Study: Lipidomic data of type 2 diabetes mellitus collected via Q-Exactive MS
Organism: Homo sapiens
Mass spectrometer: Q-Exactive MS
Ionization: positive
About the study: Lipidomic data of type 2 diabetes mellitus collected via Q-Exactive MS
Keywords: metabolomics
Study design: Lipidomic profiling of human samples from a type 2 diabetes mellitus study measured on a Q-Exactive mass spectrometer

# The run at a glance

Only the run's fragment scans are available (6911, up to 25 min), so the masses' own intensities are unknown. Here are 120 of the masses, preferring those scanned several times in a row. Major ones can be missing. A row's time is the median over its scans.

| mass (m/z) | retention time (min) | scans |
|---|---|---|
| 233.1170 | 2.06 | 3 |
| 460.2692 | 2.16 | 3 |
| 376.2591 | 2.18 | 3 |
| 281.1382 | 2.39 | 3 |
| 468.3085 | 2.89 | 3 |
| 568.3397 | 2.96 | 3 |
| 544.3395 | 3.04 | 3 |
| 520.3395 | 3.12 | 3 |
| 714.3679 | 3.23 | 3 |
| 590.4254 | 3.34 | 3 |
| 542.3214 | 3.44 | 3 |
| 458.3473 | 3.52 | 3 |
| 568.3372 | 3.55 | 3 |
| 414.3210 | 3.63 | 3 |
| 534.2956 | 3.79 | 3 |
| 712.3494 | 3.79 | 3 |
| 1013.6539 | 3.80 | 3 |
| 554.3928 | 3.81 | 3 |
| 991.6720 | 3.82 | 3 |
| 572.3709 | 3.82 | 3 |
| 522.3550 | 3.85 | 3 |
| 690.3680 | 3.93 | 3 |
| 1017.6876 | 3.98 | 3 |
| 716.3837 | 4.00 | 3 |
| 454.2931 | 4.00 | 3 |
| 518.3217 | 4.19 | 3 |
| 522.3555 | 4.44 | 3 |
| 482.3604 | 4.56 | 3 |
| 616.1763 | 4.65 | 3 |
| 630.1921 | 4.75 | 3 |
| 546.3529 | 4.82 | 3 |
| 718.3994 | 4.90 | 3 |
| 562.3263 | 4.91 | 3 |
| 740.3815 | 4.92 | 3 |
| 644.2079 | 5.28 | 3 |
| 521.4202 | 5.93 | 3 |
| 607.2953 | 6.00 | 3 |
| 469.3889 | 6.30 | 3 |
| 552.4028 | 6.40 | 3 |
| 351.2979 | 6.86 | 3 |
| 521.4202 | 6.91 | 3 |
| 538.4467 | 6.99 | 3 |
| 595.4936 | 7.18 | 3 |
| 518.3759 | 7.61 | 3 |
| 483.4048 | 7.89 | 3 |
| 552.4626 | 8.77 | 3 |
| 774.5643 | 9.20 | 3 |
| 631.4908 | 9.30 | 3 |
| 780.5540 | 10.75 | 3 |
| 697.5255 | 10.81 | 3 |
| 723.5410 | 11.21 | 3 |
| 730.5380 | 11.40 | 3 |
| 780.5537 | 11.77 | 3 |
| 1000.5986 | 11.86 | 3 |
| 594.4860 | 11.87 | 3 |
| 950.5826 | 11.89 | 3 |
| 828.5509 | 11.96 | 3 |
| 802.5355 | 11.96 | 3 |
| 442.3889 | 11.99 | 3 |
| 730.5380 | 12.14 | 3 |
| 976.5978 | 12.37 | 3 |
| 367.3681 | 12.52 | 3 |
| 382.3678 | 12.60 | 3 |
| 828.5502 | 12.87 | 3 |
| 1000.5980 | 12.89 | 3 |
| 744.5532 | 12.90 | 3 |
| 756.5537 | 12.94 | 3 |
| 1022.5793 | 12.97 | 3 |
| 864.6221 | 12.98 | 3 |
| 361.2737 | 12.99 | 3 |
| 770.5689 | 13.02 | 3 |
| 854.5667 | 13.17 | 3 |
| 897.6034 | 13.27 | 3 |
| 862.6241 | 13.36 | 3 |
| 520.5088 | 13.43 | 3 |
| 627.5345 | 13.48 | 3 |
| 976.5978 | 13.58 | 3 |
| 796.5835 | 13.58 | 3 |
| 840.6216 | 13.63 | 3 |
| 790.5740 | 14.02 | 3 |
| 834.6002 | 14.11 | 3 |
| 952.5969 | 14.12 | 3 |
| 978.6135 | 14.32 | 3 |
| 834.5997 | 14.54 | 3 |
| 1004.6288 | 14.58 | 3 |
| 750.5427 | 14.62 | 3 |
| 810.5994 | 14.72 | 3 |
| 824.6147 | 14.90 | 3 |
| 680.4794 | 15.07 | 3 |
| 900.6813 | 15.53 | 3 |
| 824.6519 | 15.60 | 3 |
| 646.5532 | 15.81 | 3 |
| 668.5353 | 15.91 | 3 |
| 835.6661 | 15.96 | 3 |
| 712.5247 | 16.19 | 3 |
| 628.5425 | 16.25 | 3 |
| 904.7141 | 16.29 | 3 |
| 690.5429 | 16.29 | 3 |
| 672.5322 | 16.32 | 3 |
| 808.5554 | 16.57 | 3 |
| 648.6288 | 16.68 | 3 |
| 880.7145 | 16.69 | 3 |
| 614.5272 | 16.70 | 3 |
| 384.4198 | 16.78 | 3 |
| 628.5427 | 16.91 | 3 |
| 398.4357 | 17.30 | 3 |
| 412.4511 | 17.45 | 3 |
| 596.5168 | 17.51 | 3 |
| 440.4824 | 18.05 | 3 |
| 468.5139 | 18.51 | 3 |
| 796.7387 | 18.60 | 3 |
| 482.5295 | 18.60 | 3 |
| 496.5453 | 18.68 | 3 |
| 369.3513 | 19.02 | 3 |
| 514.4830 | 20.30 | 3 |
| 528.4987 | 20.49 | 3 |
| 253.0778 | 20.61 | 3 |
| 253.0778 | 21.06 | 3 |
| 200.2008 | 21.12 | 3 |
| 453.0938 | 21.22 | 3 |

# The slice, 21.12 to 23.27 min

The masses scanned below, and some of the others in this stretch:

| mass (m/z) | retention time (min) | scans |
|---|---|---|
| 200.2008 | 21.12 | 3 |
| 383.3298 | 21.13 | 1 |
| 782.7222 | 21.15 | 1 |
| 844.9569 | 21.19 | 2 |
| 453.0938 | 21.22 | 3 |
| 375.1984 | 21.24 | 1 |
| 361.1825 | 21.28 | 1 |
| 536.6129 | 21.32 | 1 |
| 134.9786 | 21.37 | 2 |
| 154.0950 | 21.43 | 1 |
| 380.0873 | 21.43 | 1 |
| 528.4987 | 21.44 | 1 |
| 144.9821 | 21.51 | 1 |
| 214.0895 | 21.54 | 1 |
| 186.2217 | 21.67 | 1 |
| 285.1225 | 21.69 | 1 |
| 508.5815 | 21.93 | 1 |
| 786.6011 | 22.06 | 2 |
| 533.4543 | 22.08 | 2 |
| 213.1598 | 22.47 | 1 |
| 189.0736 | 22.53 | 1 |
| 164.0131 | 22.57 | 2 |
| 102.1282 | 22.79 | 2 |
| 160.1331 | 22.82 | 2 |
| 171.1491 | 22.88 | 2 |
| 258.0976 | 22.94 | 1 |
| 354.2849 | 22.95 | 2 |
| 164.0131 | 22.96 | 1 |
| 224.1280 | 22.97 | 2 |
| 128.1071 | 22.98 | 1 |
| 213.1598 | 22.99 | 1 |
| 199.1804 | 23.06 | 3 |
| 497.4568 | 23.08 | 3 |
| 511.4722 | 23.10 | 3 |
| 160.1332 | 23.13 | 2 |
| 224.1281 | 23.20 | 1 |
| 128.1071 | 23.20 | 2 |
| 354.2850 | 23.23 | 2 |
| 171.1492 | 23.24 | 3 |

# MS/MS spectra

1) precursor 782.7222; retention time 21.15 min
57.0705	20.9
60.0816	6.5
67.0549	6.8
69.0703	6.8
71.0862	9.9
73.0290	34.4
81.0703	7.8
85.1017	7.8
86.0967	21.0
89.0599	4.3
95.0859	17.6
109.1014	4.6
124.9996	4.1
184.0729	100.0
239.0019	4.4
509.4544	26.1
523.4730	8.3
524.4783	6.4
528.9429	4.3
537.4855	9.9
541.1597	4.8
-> Low-mass fragments fit 95.0859 C7H11+, 86.0967 C5H12N+, 85.1017 C6H13+, 81.0703 C6H9+, 73.0290 C3H5O2+, 71.0862 C5H11+, 69.0703 C5H9+, 67.0549 C5H7+, 57.0705 C4H9+. Formula: undetermined. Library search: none.

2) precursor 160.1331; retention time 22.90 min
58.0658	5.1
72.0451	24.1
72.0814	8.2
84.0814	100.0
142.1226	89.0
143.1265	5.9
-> The ion is C8H18NO2+. Estimated probability 1.00.
Peak formulas, by exact mass:
m/z 58.0658 C3H8N+ (C5H10O2 lost)
m/z 72.0451 C3H6NO+ (C5H12O lost)
m/z 72.0814 C4H10N+ (C4H8O2 lost)
m/z 84.0814 C5H10N+ (C3H8O2 lost)
m/z 142.1226 C8H16NO+ (H2O lost)

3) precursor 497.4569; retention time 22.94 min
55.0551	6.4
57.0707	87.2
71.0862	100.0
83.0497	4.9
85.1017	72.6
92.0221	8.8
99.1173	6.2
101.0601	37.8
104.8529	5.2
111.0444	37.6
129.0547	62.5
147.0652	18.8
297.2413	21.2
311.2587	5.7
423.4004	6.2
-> The ion is C31H61O4+. Estimated probability 0.99. Likely class: Fatty Acyls.
Peak formulas, by exact mass:
m/z 55.0551 C4H7+
m/z 57.0707 C4H9+
m/z 71.0862 C5H11+
m/z 83.0497 C5H7O+
m/z 85.1017 C6H13+
m/z 99.1173 C7H15+
m/z 101.0601 C5H9O2+
m/z 111.0444 C6H7O2+
m/z 129.0547 C6H9O3+
m/z 147.0652 C6H11O4+
m/z 311.2587 C19H35O3+ (C12H26O lost)

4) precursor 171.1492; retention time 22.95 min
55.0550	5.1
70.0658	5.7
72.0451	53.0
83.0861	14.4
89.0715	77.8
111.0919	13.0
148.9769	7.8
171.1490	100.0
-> Likely formula C9H18N2O ([M+H]+, ion C9H19N2O+). Estimated probability 0.92.
Chance of each structure for C9H18N2O [M+H]+:
3-Cyclohexyl-1,1-dimethylurea, CN(C)C(=O)NC1CCCCC1 (28%)
other (72%)
Peak formulas, by exact mass:
m/z 55.0550 C4H7+ (C5H12N2O lost)
m/z 70.0658 C4H8N+ (C5H11NO lost)
m/z 72.0451 C3H6NO+ (C6H13N lost)
m/z 83.0861 C6H11+ (C3H8N2O lost)
m/z 89.0715 C3H9N2O+ (C6H10 lost)
m/z 111.0919 C6H11N2+ (C3H8O lost)
m/z 171.1490 C9H19N2O+ (precursor)

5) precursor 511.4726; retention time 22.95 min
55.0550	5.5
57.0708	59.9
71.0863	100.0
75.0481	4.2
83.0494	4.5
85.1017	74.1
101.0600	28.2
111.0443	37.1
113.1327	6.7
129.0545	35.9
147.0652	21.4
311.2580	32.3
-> The ion is C32H63O4+. Estimated probability 0.98. Likely class: Fatty Acyls.
Peak formulas, by exact mass:
m/z 55.0550 C4H7+
m/z 57.0708 C4H9+
m/z 71.0863 C5H11+
m/z 83.0494 C5H7O+
m/z 85.1017 C6H13+
m/z 101.0600 C5H9O2+
m/z 111.0443 C6H7O2+
m/z 113.1327 C8H17+
m/z 129.0545 C6H9O3+
m/z 147.0652 C6H11O4+

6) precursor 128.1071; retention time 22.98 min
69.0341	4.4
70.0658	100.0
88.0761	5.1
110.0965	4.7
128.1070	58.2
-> The ion is C7H14NO+. Estimated probability 0.99.
Peak formulas, by exact mass:
m/z 69.0341 C4H5O+ (C3H9N lost)
m/z 70.0658 C4H8N+ (C3H6O lost)
m/z 88.0761 C4H10NO+ (C3H4 lost)
m/z 110.0965 C7H12N+ (H2O lost)
m/z 128.1070 C7H14NO+ (precursor)

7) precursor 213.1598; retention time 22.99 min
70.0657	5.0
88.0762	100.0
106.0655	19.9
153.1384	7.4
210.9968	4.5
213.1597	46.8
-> Likely formula C11H20N2O2 ([M+H]+, ion C11H21N2O2+). Estimated probability 0.92.
Peak formulas, by exact mass:
m/z 70.0657 C4H8N+ (C7H13NO2 lost)
m/z 88.0762 C4H10NO+ (C7H11NO lost)
m/z 106.0655 C7H8N+
m/z 153.1384 C9H17N2+ (C2H4O2 lost)
m/z 213.1597 C11H21N2O2+ (precursor)

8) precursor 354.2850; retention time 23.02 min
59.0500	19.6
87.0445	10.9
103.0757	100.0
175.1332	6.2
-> Likely formula C17H36O6 ([M+NH4]+, ion C17H40NO6+). Estimated probability 0.95. Likely class: Organooxygen compounds.
Chance of each structure for C17H36O6 [M+NH4]+:
CCCCOCCOCCOCOCCOCCOCCCC (25%)
other (75%)
Peak formulas, by exact mass:
m/z 59.0500 C3H7O+
m/z 87.0445 C4H7O2+
m/z 103.0757 C5H11O2+
m/z 175.1332 C9H19O3+

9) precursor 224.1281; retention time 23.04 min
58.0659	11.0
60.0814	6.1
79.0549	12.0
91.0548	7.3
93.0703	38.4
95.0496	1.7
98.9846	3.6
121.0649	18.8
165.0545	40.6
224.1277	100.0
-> The ion is C12H18NO3+. Estimated probability 1.00.
Chance of each structure for C12H18NO3 [M]+:
tyrosine betaine, C[N+](C)(C)C(Cc1ccc(O)cc1)C(=O)O (10%)
C[N+](C)(C)CC(OC(=O)O)c1ccccc1 (in silico) (5%)
other (85%)
Peak formulas, by exact mass:
m/z 58.0659 C3H8N+ (C9H10O3 lost)
m/z 60.0814 C3H10N+ (C9H8O3 lost)
m/z 79.0549 C6H7+ (C6H11NO3 lost)
m/z 91.0548 C7H7+ (C5H11NO3 lost)
m/z 93.0703 C7H9+ (C5H9NO3 lost)
m/z 95.0496 C6H7O+ (C6H11NO2 lost)
m/z 121.0649 C8H9O+ (C4H9NO2 lost)
m/z 165.0545 C9H9O3+ (C3H9N lost)
m/z 224.1277 C12H18NO3+ (precursor)

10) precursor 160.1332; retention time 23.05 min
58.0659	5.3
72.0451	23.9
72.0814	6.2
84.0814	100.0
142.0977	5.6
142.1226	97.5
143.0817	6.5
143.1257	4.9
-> The ion is C8H18NO2+. Estimated probability 1.00.
Peak formulas, by exact mass:
m/z 58.0659 C3H8N+ (C5H10O2 lost)
m/z 72.0451 C3H6NO+ (C5H12O lost)
m/z 72.0814 C4H10N+ (C4H8O2 lost)
m/z 84.0814 C5H10N+ (C3H8O2 lost)
m/z 142.1226 C8H16NO+ (H2O lost)

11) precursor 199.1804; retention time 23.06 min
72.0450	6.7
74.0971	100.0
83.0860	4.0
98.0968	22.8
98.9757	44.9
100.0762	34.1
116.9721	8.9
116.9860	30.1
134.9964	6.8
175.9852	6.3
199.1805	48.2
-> Likely formula C11H22N2O ([M+H]+, ion C11H23N2O+). Estimated probability 0.95.
Chance of each structure for C11H22N2O [M+H]+:
3-cyclohexyl-1,1-diethylurea, CCN(CC)C(=O)NC1CCCCC1 (13%)
other (87%)
Peak formulas, by exact mass:
m/z 72.0450 C3H6NO+ (C8H17N lost)
m/z 74.0971 C4H12N+ (C7H11NO lost)
m/z 83.0860 C6H11+ (C5H12N2O lost)
m/z 98.0968 C6H12N+ (C5H11NO lost)
m/z 100.0762 C5H10NO+ (C6H13N lost)
m/z 199.1805 C11H23N2O+ (precursor)

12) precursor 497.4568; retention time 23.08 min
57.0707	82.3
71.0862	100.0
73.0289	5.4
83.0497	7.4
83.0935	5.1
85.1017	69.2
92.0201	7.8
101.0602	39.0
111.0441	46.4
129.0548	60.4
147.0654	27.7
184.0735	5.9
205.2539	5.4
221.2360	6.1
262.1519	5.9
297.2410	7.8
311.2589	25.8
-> The ion is C31H61O4+. Estimated probability 0.99. Likely class: Fatty Acyls.
Peak formulas, by exact mass:
m/z 57.0707 C4H9+
m/z 71.0862 C5H11+
m/z 73.0289 C3H5O2+
m/z 83.0497 C5H7O+
m/z 85.1017 C6H13+
m/z 101.0602 C5H9O2+
m/z 111.0441 C6H7O2+
m/z 129.0548 C6H9O3+
m/z 147.0654 C6H11O4+
m/z 311.2589 C19H35O3+ (C12H26O lost)

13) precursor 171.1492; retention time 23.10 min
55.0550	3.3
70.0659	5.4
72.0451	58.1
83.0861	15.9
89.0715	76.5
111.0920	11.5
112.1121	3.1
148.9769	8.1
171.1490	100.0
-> Likely formula C9H18N2O ([M+H]+, ion C9H19N2O+). Estimated probability 0.92.
Chance of each structure for C9H18N2O [M+H]+:
3-Cyclohexyl-1,1-dimethylurea, CN(C)C(=O)NC1CCCCC1 (28%)
other (72%)
Peak formulas, by exact mass:
m/z 55.0550 C4H7+ (C5H12N2O lost)
m/z 70.0659 C4H8N+ (C5H11NO lost)
m/z 72.0451 C3H6NO+ (C6H13N lost)
m/z 83.0861 C6H11+ (C3H8N2O lost)
m/z 89.0715 C3H9N2O+ (C6H10 lost)
m/z 111.0920 C6H11N2+ (C3H8O lost)
m/z 112.1121 C7H14N+ (C2H5NO lost)
m/z 171.1490 C9H19N2O+ (precursor)

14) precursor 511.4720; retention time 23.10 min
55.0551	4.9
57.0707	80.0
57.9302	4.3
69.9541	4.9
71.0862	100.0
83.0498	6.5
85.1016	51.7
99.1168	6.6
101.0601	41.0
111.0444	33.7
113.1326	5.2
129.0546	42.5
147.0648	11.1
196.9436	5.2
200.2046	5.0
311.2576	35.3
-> The ion is C32H63O4+. Estimated probability 0.98. Likely class: Fatty Acyls.
Peak formulas, by exact mass:
m/z 55.0551 C4H7+
m/z 57.0707 C4H9+
m/z 71.0862 C5H11+
m/z 83.0498 C5H7O+
m/z 85.1016 C6H13+
m/z 99.1168 C7H15+
m/z 101.0601 C5H9O2+
m/z 111.0444 C6H7O2+
m/z 113.1326 C8H17+
m/z 129.0546 C6H9O3+
m/z 147.0648 C6H11O4+

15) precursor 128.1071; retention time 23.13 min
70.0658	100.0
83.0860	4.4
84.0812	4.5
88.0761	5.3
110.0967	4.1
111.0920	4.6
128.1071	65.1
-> The ion is C7H14NO+. Estimated probability 0.99.
Peak formulas, by exact mass:
m/z 70.0658 C4H8N+ (C3H6O lost)
m/z 83.0860 C6H11+ (CH3NO lost)
m/z 84.0812 C5H10N+ (C2H4O lost)
m/z 88.0761 C4H10NO+ (C3H4 lost)
m/z 110.0967 C7H12N+ (H2O lost)
m/z 128.1071 C7H14NO+ (precursor)

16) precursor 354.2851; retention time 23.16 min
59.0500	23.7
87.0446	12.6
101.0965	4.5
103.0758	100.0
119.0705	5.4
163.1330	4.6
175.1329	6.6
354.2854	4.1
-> Likely formula C17H36O6 ([M+NH4]+, ion C17H40NO6+). Estimated probability 0.95. Likely class: Organooxygen compounds.
Chance of each structure for C17H36O6 [M+NH4]+:
CCCCOCCOCCOCOCCOCCOCCCC (25%)
other (75%)
Peak formulas, by exact mass:
m/z 59.0500 C3H7O+
m/z 87.0446 C4H7O2+
m/z 101.0965 C6H13O+
m/z 103.0758 C5H11O2+
m/z 119.0705 C5H11O3+
m/z 163.1330 C8H19O3+ (C9H21NO3 lost)
m/z 175.1329 C9H19O3+
m/z 354.2854 C17H40NO6+ (precursor)

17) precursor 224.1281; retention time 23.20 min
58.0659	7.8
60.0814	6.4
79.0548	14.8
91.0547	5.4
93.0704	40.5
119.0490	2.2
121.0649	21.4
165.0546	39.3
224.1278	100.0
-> The ion is C12H18NO3+. Estimated probability 1.00.
Chance of each structure for C12H18NO3 [M]+:
tyrosine betaine, C[N+](C)(C)C(Cc1ccc(O)cc1)C(=O)O (10%)
C[N+](C)(C)CC(OC(=O)O)c1ccccc1 (in silico) (5%)
other (85%)
Peak formulas, by exact mass:
m/z 58.0659 C3H8N+ (C9H10O3 lost)
m/z 60.0814 C3H10N+ (C9H8O3 lost)
m/z 79.0548 C6H7+ (C6H11NO3 lost)
m/z 91.0547 C7H7+ (C5H11NO3 lost)
m/z 93.0704 C7H9+ (C5H9NO3 lost)
m/z 119.0490 C8H7O+ (C4H11NO2 lost)
m/z 121.0649 C8H9O+ (C4H9NO2 lost)
m/z 165.0546 C9H9O3+ (C3H9N lost)
m/z 224.1278 C12H18NO3+ (precursor)

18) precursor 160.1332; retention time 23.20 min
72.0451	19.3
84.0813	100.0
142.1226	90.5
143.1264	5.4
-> The ion is C8H18NO2+. Estimated probability 1.00.
Peak formulas, by exact mass:
m/z 72.0451 C3H6NO+ (C5H12O lost)
m/z 84.0813 C5H10N+ (C3H8O2 lost)
m/z 142.1226 C8H16NO+ (H2O lost)

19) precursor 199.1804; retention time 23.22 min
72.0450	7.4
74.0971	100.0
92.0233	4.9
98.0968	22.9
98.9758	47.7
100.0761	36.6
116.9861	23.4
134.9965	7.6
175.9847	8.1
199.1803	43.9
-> Likely formula C11H22N2O ([M+H]+, ion C11H23N2O+). Estimated probability 0.97.
Chance of each structure for C11H22N2O [M+H]+:
3-cyclohexyl-1,1-diethylurea, CCN(CC)C(=O)NC1CCCCC1 (14%)
other (86%)
Peak formulas, by exact mass:
m/z 72.0450 C3H6NO+ (C8H17N lost)
m/z 74.0971 C4H12N+ (C7H11NO lost)
m/z 98.0968 C6H12N+ (C5H11NO lost)
m/z 100.0761 C5H10NO+ (C6H13N lost)
m/z 199.1803 C11H23N2O+ (precursor)

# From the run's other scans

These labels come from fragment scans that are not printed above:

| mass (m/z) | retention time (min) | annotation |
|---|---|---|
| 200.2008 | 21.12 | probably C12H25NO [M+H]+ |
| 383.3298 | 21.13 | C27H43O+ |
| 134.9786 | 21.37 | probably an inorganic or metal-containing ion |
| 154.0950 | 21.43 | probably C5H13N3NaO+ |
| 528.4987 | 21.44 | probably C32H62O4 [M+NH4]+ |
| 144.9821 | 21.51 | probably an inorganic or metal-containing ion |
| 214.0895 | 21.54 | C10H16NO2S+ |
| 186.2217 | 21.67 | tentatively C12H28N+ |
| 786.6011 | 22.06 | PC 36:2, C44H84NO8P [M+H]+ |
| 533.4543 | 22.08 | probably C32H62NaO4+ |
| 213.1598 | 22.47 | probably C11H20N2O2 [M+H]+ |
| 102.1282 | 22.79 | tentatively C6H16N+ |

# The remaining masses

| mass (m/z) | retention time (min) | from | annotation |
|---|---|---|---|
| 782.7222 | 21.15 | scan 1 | no label |
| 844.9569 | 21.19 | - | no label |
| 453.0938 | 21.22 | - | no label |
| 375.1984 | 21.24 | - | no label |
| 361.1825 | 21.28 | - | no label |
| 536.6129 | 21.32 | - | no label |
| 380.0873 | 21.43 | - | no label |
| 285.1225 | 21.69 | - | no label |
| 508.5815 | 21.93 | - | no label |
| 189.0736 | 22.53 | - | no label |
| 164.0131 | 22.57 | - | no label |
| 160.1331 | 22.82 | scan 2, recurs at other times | C8H18NO2+ (perhaps background, or a peak's tail) |
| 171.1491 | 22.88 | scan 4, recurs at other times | probably C9H18N2O [M+H]+ (perhaps background, or a peak's tail) |
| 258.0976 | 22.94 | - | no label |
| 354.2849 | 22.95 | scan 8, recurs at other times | probably C17H36O6 [M+NH4]+ (perhaps background, or a peak's tail) |
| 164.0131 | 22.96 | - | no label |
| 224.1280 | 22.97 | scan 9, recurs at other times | C12H18NO3+ (perhaps background, or a peak's tail) |
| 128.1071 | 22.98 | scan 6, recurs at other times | C7H14NO+ (perhaps background, or a peak's tail) |
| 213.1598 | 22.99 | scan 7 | probably C11H20N2O2 [M+H]+ |
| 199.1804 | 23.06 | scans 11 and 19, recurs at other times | probably C11H22N2O [M+H]+ (perhaps background, or a peak's tail) |
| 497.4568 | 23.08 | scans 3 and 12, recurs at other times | C31H61O4+ (perhaps background, or a peak's tail) |
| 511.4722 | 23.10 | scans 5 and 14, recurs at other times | C32H63O4+ (perhaps background, or a peak's tail) |
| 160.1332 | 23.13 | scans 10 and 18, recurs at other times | C8H18NO2+ (perhaps background, or a peak's tail) |
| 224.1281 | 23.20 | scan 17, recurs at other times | C12H18NO3+ (perhaps background, or a peak's tail) |
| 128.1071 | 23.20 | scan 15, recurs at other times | C7H14NO+ (perhaps background, or a peak's tail) |
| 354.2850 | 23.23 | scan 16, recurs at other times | probably C17H36O6 [M+NH4]+ (perhaps background, or a peak's tail) |
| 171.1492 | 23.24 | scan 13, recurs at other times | probably C9H18N2O [M+H]+ (perhaps background, or a peak's tail) |